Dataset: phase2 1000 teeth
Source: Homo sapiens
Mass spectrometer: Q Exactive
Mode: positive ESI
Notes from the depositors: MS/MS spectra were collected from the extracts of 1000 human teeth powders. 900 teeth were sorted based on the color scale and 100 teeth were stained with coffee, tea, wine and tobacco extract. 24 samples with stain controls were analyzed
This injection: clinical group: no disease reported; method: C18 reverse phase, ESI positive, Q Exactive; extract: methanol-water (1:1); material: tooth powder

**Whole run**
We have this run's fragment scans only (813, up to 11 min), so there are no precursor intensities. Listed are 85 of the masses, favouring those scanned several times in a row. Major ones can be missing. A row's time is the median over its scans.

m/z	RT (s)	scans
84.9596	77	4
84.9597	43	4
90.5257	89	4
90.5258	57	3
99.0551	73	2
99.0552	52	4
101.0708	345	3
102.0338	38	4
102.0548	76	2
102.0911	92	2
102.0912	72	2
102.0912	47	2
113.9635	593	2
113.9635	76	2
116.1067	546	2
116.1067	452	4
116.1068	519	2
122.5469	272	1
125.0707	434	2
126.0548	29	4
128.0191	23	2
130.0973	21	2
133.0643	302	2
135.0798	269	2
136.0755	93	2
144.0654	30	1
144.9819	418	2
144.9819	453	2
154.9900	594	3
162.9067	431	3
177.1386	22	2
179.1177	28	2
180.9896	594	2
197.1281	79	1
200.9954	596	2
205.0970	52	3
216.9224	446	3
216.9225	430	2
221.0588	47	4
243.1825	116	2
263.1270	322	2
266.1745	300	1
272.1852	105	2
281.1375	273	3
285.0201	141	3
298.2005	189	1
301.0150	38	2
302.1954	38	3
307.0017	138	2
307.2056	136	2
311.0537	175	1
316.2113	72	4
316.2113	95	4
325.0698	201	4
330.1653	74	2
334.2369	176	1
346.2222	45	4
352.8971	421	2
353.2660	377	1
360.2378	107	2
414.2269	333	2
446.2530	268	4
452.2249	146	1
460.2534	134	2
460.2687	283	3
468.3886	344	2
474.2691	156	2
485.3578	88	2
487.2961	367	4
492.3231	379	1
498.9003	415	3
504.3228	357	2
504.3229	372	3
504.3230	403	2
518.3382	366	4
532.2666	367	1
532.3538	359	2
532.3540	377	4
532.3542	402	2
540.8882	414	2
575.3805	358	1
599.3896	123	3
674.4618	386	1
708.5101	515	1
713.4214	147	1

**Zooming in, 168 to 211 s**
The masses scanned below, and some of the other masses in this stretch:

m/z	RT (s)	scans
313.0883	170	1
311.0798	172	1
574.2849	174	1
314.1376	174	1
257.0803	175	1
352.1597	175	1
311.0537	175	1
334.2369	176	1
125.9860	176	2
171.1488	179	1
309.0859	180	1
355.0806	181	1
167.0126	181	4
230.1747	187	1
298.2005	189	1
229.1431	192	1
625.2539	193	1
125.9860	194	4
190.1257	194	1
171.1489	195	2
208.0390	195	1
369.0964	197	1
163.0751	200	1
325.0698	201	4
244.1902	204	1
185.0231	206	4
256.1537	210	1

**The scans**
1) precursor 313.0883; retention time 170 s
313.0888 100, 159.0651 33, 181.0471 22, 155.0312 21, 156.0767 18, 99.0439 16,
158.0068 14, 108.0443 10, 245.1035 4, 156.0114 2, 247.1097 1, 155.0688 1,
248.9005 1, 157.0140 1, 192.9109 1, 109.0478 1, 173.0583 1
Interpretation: Likely formula C12H18O8 ([M+Na]+, ion C12H18NaO8+).
Possible structures for C12H18O8 [M+Na]+ (probability):
2-(3-acetyloxypropanoyloxy)ethyl 3-acetyloxypropanoate, CC(=O)OCCC(=O)OCCOC(=O)CCOC(C)=O: 0.17
COC(=O)CCC(=O)OCCOC(=O)CCC(=O)OC: 0.13
2,3-diacetyloxypropyl 2-acetyloxypropanoate, CC(=O)OCC(COC(=O)C(C)OC(C)=O)OC(C)=O: 0.03
2-(2-acetyloxypropanoyloxy)ethyl 2-acetyloxypropanoate, CC(=O)OC(C)C(=O)OCCOC(=O)C(C)OC(C)=O: 0.03
other: 0.64
Peak assignments:
99.0439 C5H7O2+
155.0312 C5H8NaO4+
159.0651 C7H11O4+
181.0471 C7H10NaO4+
313.0888 precursor

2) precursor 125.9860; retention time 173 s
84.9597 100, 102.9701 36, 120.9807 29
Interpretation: Probably not a sample metabolite as such: calcium adduct ion, CaC3H4NO2+.

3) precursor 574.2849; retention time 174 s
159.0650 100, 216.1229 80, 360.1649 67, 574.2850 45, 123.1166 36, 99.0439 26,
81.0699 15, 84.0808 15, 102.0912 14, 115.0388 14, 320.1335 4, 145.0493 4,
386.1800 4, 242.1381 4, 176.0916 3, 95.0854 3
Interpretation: Tentative composition C27H44NO12+.
Peak assignments:
81.0699 C6H9+
84.0808 C5H10N+
99.0439 C5H7O2+
102.0912 C5H12NO+
115.0388 C5H7O3+
123.1166 C9H15+
159.0650 C7H11O4+
216.1229 C10H18NO4+
360.1649 C16H26NO8+
574.2850 precursor

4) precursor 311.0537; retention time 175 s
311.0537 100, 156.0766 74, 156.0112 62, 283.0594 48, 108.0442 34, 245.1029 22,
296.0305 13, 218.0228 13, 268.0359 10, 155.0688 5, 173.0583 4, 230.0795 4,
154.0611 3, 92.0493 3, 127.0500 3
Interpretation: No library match. No confident formula. Mass differences fit CO to 283.0594. Fragments with one fitting formula: 156.0766 C6H10N3O2+, 108.0442 C6H6NO+.

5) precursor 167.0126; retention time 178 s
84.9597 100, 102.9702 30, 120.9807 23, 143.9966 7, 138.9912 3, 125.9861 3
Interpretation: Reads as inorganic or metal-containing ion.

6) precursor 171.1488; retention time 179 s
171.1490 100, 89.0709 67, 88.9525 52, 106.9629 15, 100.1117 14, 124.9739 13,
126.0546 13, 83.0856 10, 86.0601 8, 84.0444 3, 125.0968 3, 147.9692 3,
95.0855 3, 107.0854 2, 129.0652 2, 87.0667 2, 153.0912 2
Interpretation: Likely formula C9H18N2O ([M+H]+, ion C9H19N2O+).
Possible structures for C9H18N2O [M+H]+ (probability):
2-amino-N-cyclohexylpropanamide, CC(N)C(=O)NC1CCCCC1: 0.14
1-Cyclohexyl-3-ethylurea, CCNC(=O)NC1CCCCC1: 0.06
other: 0.80
Peak assignments:
83.0856 C6H11+ (loss of C3H8N2O)
84.0444 C4H6NO+ (loss of C5H13N)
86.0601 C4H8NO+ (loss of C5H11N)
89.0709 C3H9N2O+ (loss of C6H10)
100.1117 C6H14N+ (loss of C3H5NO)
171.1490 precursor

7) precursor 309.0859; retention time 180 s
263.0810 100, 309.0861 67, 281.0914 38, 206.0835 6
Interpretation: Likely Flazin, O=C(O)c1cc2c([nH]c3ccccc32)c(-c2ccc(CO)o2)n1 (C17H12N2O4, [M+H]+).
Possible structures for C17H12N2O4 [M+H]+ (probability):
Flazin, O=C(O)c1cc2c([nH]c3ccccc32)c(-c2ccc(CO)o2)n1: 0.76
other: 0.24
Peak assignments:
263.0810 C16H11N2O2+ (loss of CH2O2)
281.0914 C16H13N2O3+ (loss of CO)
309.0861 precursor

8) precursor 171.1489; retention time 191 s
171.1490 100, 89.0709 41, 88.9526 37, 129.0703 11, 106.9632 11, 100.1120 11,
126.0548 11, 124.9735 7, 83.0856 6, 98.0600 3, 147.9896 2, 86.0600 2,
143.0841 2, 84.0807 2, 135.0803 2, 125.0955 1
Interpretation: Likely formula C9H18N2O ([M+H]+, ion C9H19N2O+).

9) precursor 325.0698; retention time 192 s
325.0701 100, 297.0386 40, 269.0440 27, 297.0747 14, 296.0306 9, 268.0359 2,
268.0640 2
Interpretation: Ion formula C18H13O6+; adduct and structure open.
Peak assignments:
269.0440 C15H9O5+ (loss of C3H4O)
297.0386 C16H9O6+ (loss of C2H4)
297.0747 C17H13O5+ (loss of CO)
325.0701 precursor

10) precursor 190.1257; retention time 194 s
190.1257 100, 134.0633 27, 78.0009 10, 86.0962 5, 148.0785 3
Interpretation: Likely formula C9H19NOS ([M+H]+, ion C9H20NOS+).
Peak assignments:
78.0009 CH4NOS+
86.0962 C5H12N+
134.0633 C5H12NOS+ (loss of C4H8)
148.0785 C6H14NOS+ (loss of C3H6)
190.1257 precursor

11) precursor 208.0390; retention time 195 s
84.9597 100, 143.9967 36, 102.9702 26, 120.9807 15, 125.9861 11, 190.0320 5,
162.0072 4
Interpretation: Probably not a sample metabolite as such: calcium adduct ion, CaC7H10N3O2+.

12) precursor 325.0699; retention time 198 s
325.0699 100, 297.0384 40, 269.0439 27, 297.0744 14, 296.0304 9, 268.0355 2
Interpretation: Ion formula C18H13O6+; adduct and structure open.
Peak assignments:
269.0439 C15H9O5+ (loss of C3H4O)
297.0384 C16H9O6+ (loss of C2H4)
297.0744 C17H13O5+ (loss of CO)
325.0699 precursor

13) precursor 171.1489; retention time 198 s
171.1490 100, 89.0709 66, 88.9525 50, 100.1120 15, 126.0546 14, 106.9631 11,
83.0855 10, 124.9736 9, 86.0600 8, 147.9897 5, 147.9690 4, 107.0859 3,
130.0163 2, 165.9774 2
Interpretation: Likely formula C9H18N2O ([M+H]+, ion C9H19N2O+).
Possible structures for C9H18N2O [M+H]+ (probability):
2-amino-N-cyclohexylpropanamide, CC(N)C(=O)NC1CCCCC1: 0.14
1-Cyclohexyl-3-ethylurea, CCNC(=O)NC1CCCCC1: 0.06
other: 0.80
Peak assignments:
83.0855 C6H11+ (loss of C3H8N2O)
86.0600 C4H8NO+ (loss of C5H11N)
89.0709 C3H9N2O+ (loss of C6H10)
100.1120 C6H14N+ (loss of C3H5NO)
171.1490 precursor

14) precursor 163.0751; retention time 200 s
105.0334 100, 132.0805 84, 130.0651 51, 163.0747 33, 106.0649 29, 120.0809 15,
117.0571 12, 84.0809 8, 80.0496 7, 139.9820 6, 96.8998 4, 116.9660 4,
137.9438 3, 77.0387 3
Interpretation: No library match. No confident formula. Fragments with one fitting formula: 106.0649 C7H8N+, 84.0809 C5H10N+.

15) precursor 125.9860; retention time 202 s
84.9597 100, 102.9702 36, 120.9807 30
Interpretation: Probably not a sample metabolite as such: calcium adduct ion, CaC3H4NO2+.

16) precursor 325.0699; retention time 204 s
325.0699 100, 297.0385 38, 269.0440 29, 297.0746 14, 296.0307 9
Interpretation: Ion formula C18H13O6+; adduct and structure open.
Peak assignments:
269.0440 C15H9O5+ (loss of C3H4O)
297.0385 C16H9O6+ (loss of C2H4)
297.0746 C17H13O5+ (loss of CO)
325.0699 precursor

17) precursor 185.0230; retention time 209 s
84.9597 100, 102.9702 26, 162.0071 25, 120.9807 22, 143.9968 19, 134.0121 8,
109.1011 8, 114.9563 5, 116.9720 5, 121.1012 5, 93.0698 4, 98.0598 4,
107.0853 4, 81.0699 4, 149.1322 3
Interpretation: Probably not a sample metabolite as such: calcium adduct ion, CaC5H9N2O3+.

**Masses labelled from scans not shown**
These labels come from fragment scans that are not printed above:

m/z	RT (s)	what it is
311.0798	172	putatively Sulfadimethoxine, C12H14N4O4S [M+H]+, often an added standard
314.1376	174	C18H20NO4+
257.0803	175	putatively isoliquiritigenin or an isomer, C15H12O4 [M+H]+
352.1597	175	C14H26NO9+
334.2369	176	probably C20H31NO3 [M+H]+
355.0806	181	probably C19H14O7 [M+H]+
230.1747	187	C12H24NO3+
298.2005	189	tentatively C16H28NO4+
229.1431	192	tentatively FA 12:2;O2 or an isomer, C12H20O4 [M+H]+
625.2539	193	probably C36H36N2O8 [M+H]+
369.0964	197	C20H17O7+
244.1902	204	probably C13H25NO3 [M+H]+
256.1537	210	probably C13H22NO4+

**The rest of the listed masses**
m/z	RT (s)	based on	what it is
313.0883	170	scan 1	probably C12H18O8 [M+Na]+
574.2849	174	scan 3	tentatively C27H44NO12+
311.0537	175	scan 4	no label
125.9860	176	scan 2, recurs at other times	probably a calcium adduct ion (perhaps background, or a peak's tail)
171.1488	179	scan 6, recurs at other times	probably C9H18N2O [M+H]+ (perhaps background, or a peak's tail)
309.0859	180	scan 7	likely Flazin, C17H12N2O4 [M+H]+
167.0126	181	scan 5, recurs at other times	probably an inorganic or metal-containing ion (perhaps background, or a peak's tail)
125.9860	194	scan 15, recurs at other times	probably a calcium adduct ion (perhaps background, or a peak's tail)
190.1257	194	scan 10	probably C9H19NOS [M+H]+
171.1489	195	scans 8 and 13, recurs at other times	probably C9H18N2O [M+H]+ (perhaps background, or a peak's tail)
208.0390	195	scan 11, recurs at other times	probably a calcium adduct ion (perhaps background, or a peak's tail)
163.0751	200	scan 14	no label
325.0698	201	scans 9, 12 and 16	C18H13O6+
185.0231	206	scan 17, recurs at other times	probably a calcium adduct ion (perhaps background, or a peak's tail)